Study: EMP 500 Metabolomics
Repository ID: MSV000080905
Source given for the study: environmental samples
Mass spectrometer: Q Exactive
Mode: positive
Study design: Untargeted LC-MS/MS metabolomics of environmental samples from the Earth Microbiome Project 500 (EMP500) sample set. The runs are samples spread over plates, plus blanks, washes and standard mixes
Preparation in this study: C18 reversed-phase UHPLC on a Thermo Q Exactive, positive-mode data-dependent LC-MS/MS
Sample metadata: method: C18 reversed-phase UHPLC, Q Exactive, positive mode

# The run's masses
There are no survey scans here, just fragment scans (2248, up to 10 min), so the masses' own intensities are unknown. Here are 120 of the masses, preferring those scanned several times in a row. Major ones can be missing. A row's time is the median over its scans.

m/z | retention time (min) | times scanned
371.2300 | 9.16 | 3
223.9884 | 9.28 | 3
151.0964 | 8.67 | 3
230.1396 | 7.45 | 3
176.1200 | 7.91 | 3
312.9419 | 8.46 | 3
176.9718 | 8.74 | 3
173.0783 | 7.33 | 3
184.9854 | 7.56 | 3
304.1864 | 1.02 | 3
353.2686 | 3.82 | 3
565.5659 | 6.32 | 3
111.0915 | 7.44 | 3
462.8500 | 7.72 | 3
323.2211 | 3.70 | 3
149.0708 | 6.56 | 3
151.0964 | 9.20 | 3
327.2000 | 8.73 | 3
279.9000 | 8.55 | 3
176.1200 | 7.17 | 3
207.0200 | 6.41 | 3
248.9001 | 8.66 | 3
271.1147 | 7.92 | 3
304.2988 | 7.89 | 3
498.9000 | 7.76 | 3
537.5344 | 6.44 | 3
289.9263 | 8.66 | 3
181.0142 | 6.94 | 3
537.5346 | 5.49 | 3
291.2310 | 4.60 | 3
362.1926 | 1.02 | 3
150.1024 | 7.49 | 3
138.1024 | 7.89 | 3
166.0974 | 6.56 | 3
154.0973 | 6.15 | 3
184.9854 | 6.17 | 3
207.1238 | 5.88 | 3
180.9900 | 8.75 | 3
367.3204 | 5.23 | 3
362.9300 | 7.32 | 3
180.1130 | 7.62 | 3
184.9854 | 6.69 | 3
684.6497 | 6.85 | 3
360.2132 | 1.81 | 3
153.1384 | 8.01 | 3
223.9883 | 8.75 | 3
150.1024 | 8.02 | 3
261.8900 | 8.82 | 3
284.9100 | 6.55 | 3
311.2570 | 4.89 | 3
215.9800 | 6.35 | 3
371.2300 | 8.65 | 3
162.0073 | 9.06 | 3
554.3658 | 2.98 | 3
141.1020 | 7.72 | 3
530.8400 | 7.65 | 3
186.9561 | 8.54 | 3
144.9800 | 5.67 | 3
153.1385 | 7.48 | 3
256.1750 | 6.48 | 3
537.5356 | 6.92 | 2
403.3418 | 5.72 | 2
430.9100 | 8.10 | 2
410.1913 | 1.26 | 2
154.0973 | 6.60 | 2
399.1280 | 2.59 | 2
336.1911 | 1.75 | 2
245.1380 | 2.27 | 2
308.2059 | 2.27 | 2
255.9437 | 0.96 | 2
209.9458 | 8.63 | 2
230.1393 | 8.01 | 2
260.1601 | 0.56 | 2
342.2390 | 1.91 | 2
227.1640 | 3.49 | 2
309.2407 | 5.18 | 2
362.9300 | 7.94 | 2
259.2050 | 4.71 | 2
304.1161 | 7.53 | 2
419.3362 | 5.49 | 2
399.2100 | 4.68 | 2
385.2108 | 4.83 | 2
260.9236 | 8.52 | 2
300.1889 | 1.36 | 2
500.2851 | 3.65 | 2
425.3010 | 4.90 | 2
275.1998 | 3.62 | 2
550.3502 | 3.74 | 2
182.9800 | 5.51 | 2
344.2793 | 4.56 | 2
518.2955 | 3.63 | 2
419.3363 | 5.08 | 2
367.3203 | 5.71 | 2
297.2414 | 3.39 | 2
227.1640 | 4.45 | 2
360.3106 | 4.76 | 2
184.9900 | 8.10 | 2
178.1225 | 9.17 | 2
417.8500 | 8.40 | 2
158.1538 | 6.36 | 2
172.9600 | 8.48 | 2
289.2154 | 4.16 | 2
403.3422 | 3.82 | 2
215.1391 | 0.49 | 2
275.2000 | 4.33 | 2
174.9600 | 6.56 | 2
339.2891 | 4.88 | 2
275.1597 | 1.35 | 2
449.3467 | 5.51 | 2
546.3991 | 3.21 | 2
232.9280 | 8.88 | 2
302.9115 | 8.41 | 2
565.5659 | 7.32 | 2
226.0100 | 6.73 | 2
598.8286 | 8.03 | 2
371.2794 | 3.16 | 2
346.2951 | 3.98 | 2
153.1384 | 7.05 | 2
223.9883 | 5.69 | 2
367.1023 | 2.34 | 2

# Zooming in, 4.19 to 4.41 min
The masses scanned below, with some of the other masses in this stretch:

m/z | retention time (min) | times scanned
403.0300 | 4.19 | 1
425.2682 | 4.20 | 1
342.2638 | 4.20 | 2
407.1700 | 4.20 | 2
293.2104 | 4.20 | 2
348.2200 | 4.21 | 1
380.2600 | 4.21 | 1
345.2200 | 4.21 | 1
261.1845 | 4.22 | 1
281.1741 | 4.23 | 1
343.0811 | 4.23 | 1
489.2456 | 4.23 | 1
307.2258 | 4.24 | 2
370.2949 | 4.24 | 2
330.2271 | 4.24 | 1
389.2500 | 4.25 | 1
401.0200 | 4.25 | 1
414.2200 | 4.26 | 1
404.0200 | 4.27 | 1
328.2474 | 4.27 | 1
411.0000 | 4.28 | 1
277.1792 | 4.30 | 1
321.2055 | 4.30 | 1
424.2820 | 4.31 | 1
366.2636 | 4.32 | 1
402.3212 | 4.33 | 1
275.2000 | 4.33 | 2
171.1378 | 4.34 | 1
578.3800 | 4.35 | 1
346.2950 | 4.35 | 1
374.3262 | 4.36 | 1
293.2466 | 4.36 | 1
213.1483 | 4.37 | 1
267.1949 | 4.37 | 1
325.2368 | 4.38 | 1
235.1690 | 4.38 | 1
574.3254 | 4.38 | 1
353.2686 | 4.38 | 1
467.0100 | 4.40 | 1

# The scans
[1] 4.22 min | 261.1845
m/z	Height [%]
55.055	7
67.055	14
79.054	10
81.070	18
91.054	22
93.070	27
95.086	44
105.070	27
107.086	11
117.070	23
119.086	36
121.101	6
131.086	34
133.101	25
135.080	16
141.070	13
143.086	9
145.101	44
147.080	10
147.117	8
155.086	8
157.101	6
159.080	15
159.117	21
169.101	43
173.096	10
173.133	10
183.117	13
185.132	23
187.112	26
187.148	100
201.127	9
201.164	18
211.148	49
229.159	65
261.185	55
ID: Composition C17H25O2+; not identified further. (p = 1.00).
Fragment ions:
- 55.055: C4H7+
- 67.055: C5H7+
- 79.054: C6H7+
- 81.070: C6H9+
- 91.054: C7H7+
- 93.070: C7H9+
- 95.086: C7H11+
- 105.070: C8H9+
- 107.086: C8H11+
- 117.070: C9H9+
- 119.086: C9H11+
- 121.101: C9H13+
- 131.086: C10H11+
- 133.101: C10H13+
- 135.080: C9H11O+
- 141.070: C11H9+
- 143.086: C11H11+
- 145.101: C11H13+
- 147.080: C10H11O+
- 147.117: C11H15+
- 157.101: C12H13+
- 159.080: C11H11O+
- 159.117: C12H15+
- 173.096: C12H13O+ (C5H12O lost)
- 173.133: C13H17+ (C4H8O2 lost)
- 183.117: C14H15+
- 185.132: C14H17+ (C3H8O2 lost)
- 187.112: C13H15O+ (C4H10O lost)
- 187.148: C14H19+ (C3H6O2 lost)
- 201.127: C14H17O+ (C3H8O lost)
- 201.164: C15H21+ (C2H4O2 lost)
- 211.148: C16H19+
- 229.159: C16H21O+ (CH4O lost)
- 261.185: precursor

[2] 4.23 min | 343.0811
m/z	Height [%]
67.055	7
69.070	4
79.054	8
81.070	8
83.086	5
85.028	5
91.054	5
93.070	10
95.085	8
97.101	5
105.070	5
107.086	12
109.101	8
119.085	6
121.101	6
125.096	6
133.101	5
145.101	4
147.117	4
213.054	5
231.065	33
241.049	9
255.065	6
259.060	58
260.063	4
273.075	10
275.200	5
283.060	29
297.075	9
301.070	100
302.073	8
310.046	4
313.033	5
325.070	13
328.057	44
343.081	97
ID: Composition C18H15O7+; not identified further. (p = 1.00).
Fragment ions:
- 67.055: C5H7+
- 79.054: C6H7+
- 81.070: C6H9+
- 85.028: C4H5O2+
- 91.054: C7H7+
- 93.070: C7H9+
- 105.070: C8H9+
- 213.054: C13H9O3+
- 231.065: C13H11O4+
- 241.049: C14H9O4+
- 255.065: C15H11O4+ (C3H4O3 lost)
- 259.060: C14H11O5+ (C4H4O2 lost)
- 273.075: C15H13O5+ (C3H2O2 lost)
- 283.060: C16H11O5+ (C2H4O2 lost)
- 297.075: C17H13O5+ (CH2O2 lost)
- 301.070: C16H13O6+ (C2H2O lost)
- 313.033: C16H9O7+ (C2H6 lost)
- 325.070: C18H13O6+ (H2O lost)
- 328.057: C17H12O7+•
- 343.081: precursor

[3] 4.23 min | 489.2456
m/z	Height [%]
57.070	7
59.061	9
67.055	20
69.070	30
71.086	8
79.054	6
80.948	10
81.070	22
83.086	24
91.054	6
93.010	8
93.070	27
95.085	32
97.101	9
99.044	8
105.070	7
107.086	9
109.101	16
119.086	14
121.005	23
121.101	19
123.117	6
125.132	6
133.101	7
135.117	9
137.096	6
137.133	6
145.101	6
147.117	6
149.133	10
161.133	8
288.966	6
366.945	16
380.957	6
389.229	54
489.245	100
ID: Tentative composition C25H38NaO8+. (p = 0.80).
Fragment ions:
- 57.070: C4H9+
- 67.055: C5H7+
- 69.070: C5H9+
- 71.086: C5H11+
- 79.054: C6H7+
- 81.070: C6H9+
- 83.086: C6H11+
- 91.054: C7H7+
- 93.070: C7H9+
- 95.085: C7H11+
- 97.101: C7H13+
- 99.044: C5H7O2+
- 105.070: C8H9+
- 107.086: C8H11+
- 109.101: C8H13+
- 119.086: C9H11+
- 121.101: C9H13+
- 123.117: C9H15+
- 125.132: C9H17+
- 133.101: C10H13+
- 135.117: C10H15+
- 137.096: C9H13O+
- 137.133: C10H17+
- 145.101: C11H13+
- 147.117: C11H15+
- 149.133: C11H17+
- 161.133: C12H17+
- 389.229: C21H34NaO5+
- 489.245: precursor

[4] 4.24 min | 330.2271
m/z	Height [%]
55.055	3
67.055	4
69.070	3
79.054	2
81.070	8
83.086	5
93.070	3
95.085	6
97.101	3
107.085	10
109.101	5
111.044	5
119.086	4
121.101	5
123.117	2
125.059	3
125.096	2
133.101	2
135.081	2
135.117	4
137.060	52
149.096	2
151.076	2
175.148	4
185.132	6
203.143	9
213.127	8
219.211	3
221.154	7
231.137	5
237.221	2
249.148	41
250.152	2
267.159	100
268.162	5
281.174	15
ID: Ion C17H32NO5+, likely [M+NH4]+ of C17H28O5; structure open. (p = 0.96).
Fragment ions:
- 81.070: C6H9+
- 83.086: C6H11+
- 95.085: C7H11+
- 107.085: C8H11+
- 109.101: C8H13+
- 111.044: C6H7O2+
- 121.101: C9H13+
- 135.117: C10H15+
- 137.060: C8H9O2+
- 175.148: C13H19+
- 185.132: C14H17+
- 203.143: C14H19O+
- 213.127: C15H17O+
- 221.154: C14H21O2+
- 231.137: C15H19O2+
- 249.148: C15H21O3+
- 267.159: C15H23O4+
- 281.174: C16H25O4+
Possible structures for C17H28O5 [M+NH4]+ (probability):
- 30% methyl 9-(2-methoxy-3,4-dimethyl-5-oxofuran-2-yl)nonanoate, COC(=O)CCCCCCCCC1(OC)OC(=O)C(C)=C1C
- 8% dimethyl 2-(2-oxocyclododecyl)propanedioate, COC(=O)C(C(=O)OC)C1CCCCCCCCCCC1=O
- 62% something else

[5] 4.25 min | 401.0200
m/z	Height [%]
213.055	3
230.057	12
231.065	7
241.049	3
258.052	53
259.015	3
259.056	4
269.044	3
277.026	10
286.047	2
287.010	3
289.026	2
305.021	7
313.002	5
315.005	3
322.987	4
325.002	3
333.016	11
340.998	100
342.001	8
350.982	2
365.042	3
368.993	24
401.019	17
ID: Ion C17H15Cl2O7+, likely [M+H]+ of C17H14Cl2O7; structure open. (p = 0.95).
Fragment ions:
- 230.057: C13H10O4+•
- 231.065: C13H11O4+
- 258.052: C14H10O5+•
- 277.026: C14H10ClO4+
- 305.021: C15H10ClO5+ (C2H5ClO2 lost)
- 313.002: C14H11Cl2O4+ (C3H4O3 lost)
- 333.016: C16H10ClO6+
- 340.998: C15H11Cl2O5+ (C2H4O2 lost)
- 368.993: C16H11Cl2O6+ (CH4O lost)
- 401.019: precursor

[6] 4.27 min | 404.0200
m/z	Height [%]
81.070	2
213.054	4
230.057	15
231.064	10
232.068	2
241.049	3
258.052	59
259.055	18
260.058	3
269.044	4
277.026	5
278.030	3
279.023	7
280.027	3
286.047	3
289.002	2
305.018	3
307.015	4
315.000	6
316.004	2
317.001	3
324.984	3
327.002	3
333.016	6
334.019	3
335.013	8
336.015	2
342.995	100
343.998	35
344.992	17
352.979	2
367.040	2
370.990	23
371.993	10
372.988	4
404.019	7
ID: Tentative composition C18H12Cl2N3O4+.

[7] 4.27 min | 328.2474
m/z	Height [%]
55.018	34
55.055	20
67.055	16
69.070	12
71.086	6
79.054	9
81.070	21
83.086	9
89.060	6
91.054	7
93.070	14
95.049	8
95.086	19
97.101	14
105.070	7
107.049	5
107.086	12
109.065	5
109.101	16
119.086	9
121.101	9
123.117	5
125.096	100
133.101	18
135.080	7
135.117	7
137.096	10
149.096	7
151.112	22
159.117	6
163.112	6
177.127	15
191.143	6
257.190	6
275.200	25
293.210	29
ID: Ion C18H34NO4+, likely [M+NH4]+ of C18H30O4; structure open. (p = 0.98).
Fragment ions:
- 55.018: C3H3O+
- 55.055: C4H7+
- 67.055: C5H7+
- 69.070: C5H9+
- 71.086: C5H11+
- 79.054: C6H7+
- 81.070: C6H9+
- 83.086: C6H11+
- 91.054: C7H7+
- 93.070: C7H9+
- 95.049: C6H7O+
- 95.086: C7H11+
- 97.101: C7H13+
- 105.070: C8H9+
- 107.049: C7H7O+
- 107.086: C8H11+
- 109.065: C7H9O+
- 109.101: C8H13+
- 119.086: C9H11+
- 121.101: C9H13+
- 123.117: C9H15+
- 125.096: C8H13O+
- 133.101: C10H13+
- 135.080: C9H11O+
- 135.117: C10H15+
- 137.096: C9H13O+
- 149.096: C10H13O+
- 151.112: C10H15O+
- 159.117: C12H15+
- 163.112: C11H15O+
- 177.127: C12H17O+
- 257.190: C18H25O+
- 275.200: C18H27O2+ (2 H2O + NH3 lost)
- 293.210: C18H29O3+ (H2O + NH3 lost)

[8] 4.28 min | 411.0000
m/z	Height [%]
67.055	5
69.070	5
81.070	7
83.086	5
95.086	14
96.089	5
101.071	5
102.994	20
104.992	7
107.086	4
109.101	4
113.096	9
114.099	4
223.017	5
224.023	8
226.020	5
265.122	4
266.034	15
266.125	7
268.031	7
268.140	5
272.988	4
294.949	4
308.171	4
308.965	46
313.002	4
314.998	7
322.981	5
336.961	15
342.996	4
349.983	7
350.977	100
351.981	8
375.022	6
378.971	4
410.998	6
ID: Low-mass fragments fit 113.096 C7H13O+, 101.071 C4H9N2O+, 95.086 C7H11+, 81.070 C6H9+.

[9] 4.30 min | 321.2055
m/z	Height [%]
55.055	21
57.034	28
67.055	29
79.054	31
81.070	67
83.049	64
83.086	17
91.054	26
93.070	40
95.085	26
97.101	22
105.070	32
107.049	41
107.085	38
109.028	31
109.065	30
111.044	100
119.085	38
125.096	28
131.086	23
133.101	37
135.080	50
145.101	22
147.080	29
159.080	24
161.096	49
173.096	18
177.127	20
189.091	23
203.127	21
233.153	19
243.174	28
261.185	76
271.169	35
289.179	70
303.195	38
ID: Composition C19H29O4+; not identified further. (p = 1.00).
Fragment ions:
- 55.055: C4H7+
- 57.034: C3H5O+
- 67.055: C5H7+
- 79.054: C6H7+
- 81.070: C6H9+
- 83.049: C5H7O+
- 83.086: C6H11+
- 91.054: C7H7+
- 93.070: C7H9+
- 95.085: C7H11+
- 97.101: C7H13+
- 105.070: C8H9+
- 107.049: C7H7O+
- 107.085: C8H11+
- 109.028: C6H5O2+
- 109.065: C7H9O+
- 111.044: C6H7O2+
- 119.085: C9H11+
- 125.096: C8H13O+
- 131.086: C10H11+
- 133.101: C10H13+
- 135.080: C9H11O+
- 145.101: C11H13+
- 147.080: C10H11O+
- 159.080: C11H11O+
- 161.096: C11H13O+
- 173.096: C12H13O+
- 177.127: C12H17O+
- 189.091: C12H13O2+
- 203.127: C10H19O4+
- 233.153: C15H21O2+ (C4H8O2 lost)
- 243.174: C17H23O+ (C2H6O3 lost)
- 261.185: C17H25O2+ (C2H4O2 lost)
- 271.169: C18H23O2+
- 289.179: C18H25O3+ (CH4O lost)
- 303.195: C19H27O3+ (H2O lost)

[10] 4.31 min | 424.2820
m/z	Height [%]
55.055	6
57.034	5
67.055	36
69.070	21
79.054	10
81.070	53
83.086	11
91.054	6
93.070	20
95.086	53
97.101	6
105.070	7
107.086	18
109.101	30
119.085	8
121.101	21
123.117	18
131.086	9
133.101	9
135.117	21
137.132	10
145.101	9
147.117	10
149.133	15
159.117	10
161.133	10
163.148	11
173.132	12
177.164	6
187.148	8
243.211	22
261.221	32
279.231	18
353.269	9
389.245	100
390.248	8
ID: Tentative composition C27H38NO3+. Another ion of the same compound would help confirm this. (p = 0.87).
Fragment ions:
- 55.055: C4H7+
- 57.034: C3H5O+
- 67.055: C5H7+
- 69.070: C5H9+
- 79.054: C6H7+
- 81.070: C6H9+
- 83.086: C6H11+
- 91.054: C7H7+
- 93.070: C7H9+
- 95.086: C7H11+
- 97.101: C7H13+
- 105.070: C8H9+
- 107.086: C8H11+
- 109.101: C8H13+
- 119.085: C9H11+
- 121.101: C9H13+
- 123.117: C9H15+
- 131.086: C10H11+
- 133.101: C10H13+
- 135.117: C10H15+
- 137.132: C10H17+
- 145.101: C11H13+
- 147.117: C11H15+
- 149.133: C11H17+
- 159.117: C12H15+
- 161.133: C12H17+
- 163.148: C12H19+
- 173.132: C13H17+
- 177.164: C13H21+
- 187.148: C14H19+
- 243.211: C18H27+
- 261.221: C18H29O+
- 279.231: C18H31O2+
- 389.245: C27H33O2+ (H2O + NH3 lost)

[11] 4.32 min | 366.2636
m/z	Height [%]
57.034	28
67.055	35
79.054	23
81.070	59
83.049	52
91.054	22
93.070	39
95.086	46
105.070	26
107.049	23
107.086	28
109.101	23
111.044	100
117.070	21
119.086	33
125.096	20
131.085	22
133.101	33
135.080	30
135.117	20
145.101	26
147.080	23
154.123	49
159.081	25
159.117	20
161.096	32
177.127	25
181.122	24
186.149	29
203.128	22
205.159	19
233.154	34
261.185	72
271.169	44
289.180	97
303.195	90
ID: Composition C21H36NO4+; not identified further. (p = 0.94).
Fragment ions:
- 57.034: C3H5O+
- 67.055: C5H7+
- 79.054: C6H7+
- 81.070: C6H9+
- 83.049: C5H7O+
- 91.054: C7H7+
- 93.070: C7H9+
- 95.086: C7H11+
- 105.070: C8H9+
- 107.049: C7H7O+
- 107.086: C8H11+
- 109.101: C8H13+
- 111.044: C6H7O2+
- 117.070: C9H9+
- 119.086: C9H11+
- 125.096: C8H13O+
- 131.085: C10H11+
- 133.101: C10H13+
- 135.080: C9H11O+
- 135.117: C10H15+
- 145.101: C11H13+
- 147.080: C10H11O+
- 154.123: C9H16NO+
- 159.081: C11H11O+
- 159.117: C12H15+
- 161.096: C11H13O+
- 177.127: C12H17O+
- 181.122: C11H17O2+
- 186.149: C10H20NO2+
- 203.128: C10H19O4+
- 205.159: C14H21O+
- 233.154: C15H21O2+
- 261.185: C17H25O2+
- 271.169: C18H23O2+
- 289.180: C18H25O3+
- 303.195: C19H27O3+

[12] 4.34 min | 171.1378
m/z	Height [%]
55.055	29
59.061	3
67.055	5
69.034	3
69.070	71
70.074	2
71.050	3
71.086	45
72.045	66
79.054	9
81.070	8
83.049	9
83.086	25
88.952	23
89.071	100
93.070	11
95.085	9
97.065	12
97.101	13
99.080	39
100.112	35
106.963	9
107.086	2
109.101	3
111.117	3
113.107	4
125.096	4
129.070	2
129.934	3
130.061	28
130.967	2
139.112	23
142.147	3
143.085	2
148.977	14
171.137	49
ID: Ion C10H19O2+, likely [M+H]+ of C10H18O2; structure open. (p = 0.77).
Fragment ions:
- 55.055: C4H7+
- 67.055: C5H7+
- 69.070: C5H9+
- 71.086: C5H11+
- 79.054: C6H7+
- 81.070: C6H9+ (C4H10O2 lost)
- 83.049: C5H7O+ (C5H12O lost)
- 83.086: C6H11+ (C4H8O2 lost)
- 93.070: C7H9+
- 95.085: C7H11+ (C3H8O2 lost)
- 97.065: C6H9O+ (C4H10O lost)
- 97.101: C7H13+ (C3H6O2 lost)
- 99.080: C6H11O+ (C4H8O lost)
- 139.112: C9H15O+ (CH4O lost)
- 171.137: precursor

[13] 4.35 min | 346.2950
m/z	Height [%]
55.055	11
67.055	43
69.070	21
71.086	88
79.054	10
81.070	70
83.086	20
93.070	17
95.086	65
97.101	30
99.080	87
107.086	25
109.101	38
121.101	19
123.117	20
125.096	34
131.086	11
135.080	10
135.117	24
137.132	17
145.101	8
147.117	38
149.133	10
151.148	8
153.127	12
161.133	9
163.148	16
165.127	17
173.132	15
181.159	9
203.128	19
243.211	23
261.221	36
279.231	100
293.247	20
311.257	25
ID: A weak lead: FA 19:1;O2, C19H36O4, [M+NH4]+. (p = 0.68).
Fragment ions:
- 55.055: C4H7+
- 67.055: C5H7+
- 69.070: C5H9+
- 71.086: C5H11+
- 79.054: C6H7+
- 81.070: C6H9+
- 83.086: C6H11+
- 93.070: C7H9+
- 95.086: C7H11+
- 97.101: C7H13+
- 99.080: C6H11O+
- 107.086: C8H11+
- 109.101: C8H13+
- 121.101: C9H13+
- 123.117: C9H15+
- 125.096: C8H13O+
- 131.086: C10H11+
- 135.080: C9H11O+
- 135.117: C10H15+
- 137.132: C10H17+
- 145.101: C11H13+
- 147.117: C11H15+
- 149.133: C11H17+
- 151.148: C11H19+
- 153.127: C10H17O+
- 161.133: C12H17+
- 163.148: C12H19+
- 165.127: C11H17O+
- 173.132: C13H17+
- 181.159: C12H21O+
- 203.128: C10H19O4+
- 243.211: C18H27+
- 261.221: C18H29O+
- 279.231: C18H31O2+
- 293.247: C19H33O2+ (2 H2O + NH3 lost)
- 311.257: C19H35O3+ (H2O + NH3 lost)

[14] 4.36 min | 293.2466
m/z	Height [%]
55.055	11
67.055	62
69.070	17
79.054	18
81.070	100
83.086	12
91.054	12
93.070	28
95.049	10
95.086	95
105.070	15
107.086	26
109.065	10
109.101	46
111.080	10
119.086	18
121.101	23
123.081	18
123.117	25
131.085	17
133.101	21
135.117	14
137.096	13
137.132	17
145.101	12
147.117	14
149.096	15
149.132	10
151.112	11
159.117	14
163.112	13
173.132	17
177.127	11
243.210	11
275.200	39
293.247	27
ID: Comes out with scan 13, and together they fit one molecule, C19H36O4, as [M+NH4]+ there and [M+H-2H2O]+ here. That would make the ion C19H33O2+.
Fragment ions:
- 55.055: C4H7+
- 67.055: C5H7+
- 69.070: C5H9+
- 79.054: C6H7+
- 81.070: C6H9+
- 83.086: C6H11+
- 91.054: C7H7+
- 93.070: C7H9+
- 95.049: C6H7O+
- 95.086: C7H11+
- 105.070: C8H9+
- 107.086: C8H11+
- 109.065: C7H9O+
- 109.101: C8H13+
- 111.080: C7H11O+
- 119.086: C9H11+
- 121.101: C9H13+
- 123.081: C8H11O+
- 123.117: C9H15+
- 131.085: C10H11+
- 133.101: C10H13+
- 135.117: C10H15+
- 137.096: C9H13O+
- 137.132: C10H17+
- 145.101: C11H13+
- 147.117: C11H15+
- 149.096: C10H13O+
- 149.132: C11H17+
- 151.112: C10H15O+
- 159.117: C12H15+
- 163.112: C11H15O+
- 177.127: C12H17O+
- 243.210: C18H27+
- 293.247: precursor

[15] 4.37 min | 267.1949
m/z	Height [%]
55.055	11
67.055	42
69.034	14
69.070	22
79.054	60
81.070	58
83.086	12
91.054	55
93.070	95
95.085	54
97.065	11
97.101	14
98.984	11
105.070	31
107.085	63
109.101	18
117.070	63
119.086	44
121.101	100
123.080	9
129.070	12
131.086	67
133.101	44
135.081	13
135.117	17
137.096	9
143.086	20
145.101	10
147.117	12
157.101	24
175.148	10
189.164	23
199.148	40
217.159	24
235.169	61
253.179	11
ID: Composition C16H27O3+; not identified further. (p = 1.00).
Fragment ions:
- 55.055: C4H7+
- 67.055: C5H7+
- 69.034: C4H5O+
- 69.070: C5H9+
- 79.054: C6H7+
- 81.070: C6H9+
- 83.086: C6H11+
- 91.054: C7H7+
- 93.070: C7H9+
- 95.085: C7H11+
- 97.065: C6H9O+
- 97.101: C7H13+
- 105.070: C8H9+
- 107.085: C8H11+
- 109.101: C8H13+
- 117.070: C9H9+
- 119.086: C9H11+
- 121.101: C9H13+
- 123.080: C8H11O+
- 129.070: C10H9+
- 131.086: C10H11+
- 133.101: C10H13+
- 135.081: C9H11O+
- 135.117: C10H15+
- 137.096: C9H13O+
- 143.086: C11H11+
- 145.101: C11H13+
- 147.117: C11H15+
- 175.148: C13H19+ (C3H8O3 lost)
- 189.164: C14H21+ (C2H6O3 lost)
- 199.148: C15H19+
- 217.159: C15H21O+
- 235.169: C15H23O2+ (CH4O lost)
- 253.179: C15H25O3+ (CH2 lost)

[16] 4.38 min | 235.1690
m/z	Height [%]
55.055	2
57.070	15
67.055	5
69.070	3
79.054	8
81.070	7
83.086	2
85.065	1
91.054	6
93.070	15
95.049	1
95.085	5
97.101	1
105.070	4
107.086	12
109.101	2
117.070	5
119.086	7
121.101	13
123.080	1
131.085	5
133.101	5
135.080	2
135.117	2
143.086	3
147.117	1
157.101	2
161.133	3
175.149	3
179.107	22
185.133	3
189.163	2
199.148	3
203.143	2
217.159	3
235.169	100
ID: Composition C15H23O2+; not identified further. (p = 1.00).
Fragment ions:
- 55.055: C4H7+
- 57.070: C4H9+
- 67.055: C5H7+
- 69.070: C5H9+
- 79.054: C6H7+
- 81.070: C6H9+
- 83.086: C6H11+
- 85.065: C5H9O+
- 91.054: C7H7+
- 93.070: C7H9+
- 95.049: C6H7O+
- 95.085: C7H11+
- 97.101: C7H13+
- 105.070: C8H9+
- 107.086: C8H11+
- 109.101: C8H13+
- 117.070: C9H9+
- 119.086: C9H11+
- 121.101: C9H13+
- 123.080: C8H11O+
- 131.085: C10H11+
- 133.101: C10H13+
- 135.080: C9H11O+
- 135.117: C10H15+
- 147.117: C11H15+ (C4H8O2 lost)
- 157.101: C12H13+
- 161.133: C12H17+ (C3H6O2 lost)
- 175.149: C13H19+ (C2H4O2 lost)
- 179.107: C11H15O2+ (C4H8 lost)
- 185.133: C14H17+
- 189.163: C14H21+ (CH2O2 lost)
- 199.148: C15H19+ (2 H2O lost)
- 203.143: C14H19O+ (CH4O lost)
- 217.159: C15H21O+ (H2O lost)
- 235.169: precursor

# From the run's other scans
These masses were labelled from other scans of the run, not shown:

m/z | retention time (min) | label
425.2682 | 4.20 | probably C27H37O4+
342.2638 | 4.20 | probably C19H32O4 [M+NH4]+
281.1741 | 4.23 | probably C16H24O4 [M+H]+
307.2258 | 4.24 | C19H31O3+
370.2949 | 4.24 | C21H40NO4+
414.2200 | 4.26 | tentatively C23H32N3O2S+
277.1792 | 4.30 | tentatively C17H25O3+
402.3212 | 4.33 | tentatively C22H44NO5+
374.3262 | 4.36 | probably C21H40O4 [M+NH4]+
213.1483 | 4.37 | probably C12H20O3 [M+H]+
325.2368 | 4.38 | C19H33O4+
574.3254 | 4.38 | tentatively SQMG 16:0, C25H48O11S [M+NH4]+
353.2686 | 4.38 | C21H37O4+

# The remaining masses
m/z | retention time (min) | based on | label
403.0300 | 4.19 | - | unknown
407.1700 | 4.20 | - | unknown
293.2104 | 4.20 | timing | probably [M+H-H2O]+ of the molecule that gives 328.2474 (C18H30O4)
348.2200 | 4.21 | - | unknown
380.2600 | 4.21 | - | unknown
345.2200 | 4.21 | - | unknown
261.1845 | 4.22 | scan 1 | C17H25O2+
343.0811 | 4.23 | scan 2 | C18H15O7+
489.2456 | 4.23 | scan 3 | tentatively C25H38NaO8+
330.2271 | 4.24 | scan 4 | probably C17H28O5 [M+NH4]+
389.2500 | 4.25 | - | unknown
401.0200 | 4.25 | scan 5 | probably C17H14Cl2O7 [M+H]+
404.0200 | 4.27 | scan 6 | tentatively C18H12Cl2N3O4+
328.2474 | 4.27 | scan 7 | probably C18H30O4 [M+NH4]+
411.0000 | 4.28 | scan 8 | unknown
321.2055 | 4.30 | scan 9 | C19H29O4+
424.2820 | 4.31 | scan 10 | tentatively C27H38NO3+
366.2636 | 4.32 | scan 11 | C21H36NO4+
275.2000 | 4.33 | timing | probably [M+H-2H2O]+ of the molecule that gives 328.2474 (C18H30O4)
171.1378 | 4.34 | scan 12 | probably C10H18O2 [M+H]+
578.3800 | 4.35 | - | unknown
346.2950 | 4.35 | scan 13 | tentatively FA 19:1;O2, C19H36O4 [M+NH4]+
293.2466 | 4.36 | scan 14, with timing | probably [M+H-2H2O]+ of the molecule that gives 346.2950 (tentatively FA 19:1;O2)
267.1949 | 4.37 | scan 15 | C16H27O3+
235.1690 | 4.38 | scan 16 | C15H23O2+
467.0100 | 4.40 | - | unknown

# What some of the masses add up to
- At 4.27 min, 3 masses probably come from one molecule, C18H30O4: 328.2474 [M+NH4]+, 293.2104 [M+H-H2O]+ and 275.2000 [M+H-2H2O]+.
- At 4.35 min, 2 masses probably come from one molecule, tentatively FA 19:1;O2 (C19H36O4): 346.2950 [M+NH4]+ and 293.2466 [M+H-2H2O]+.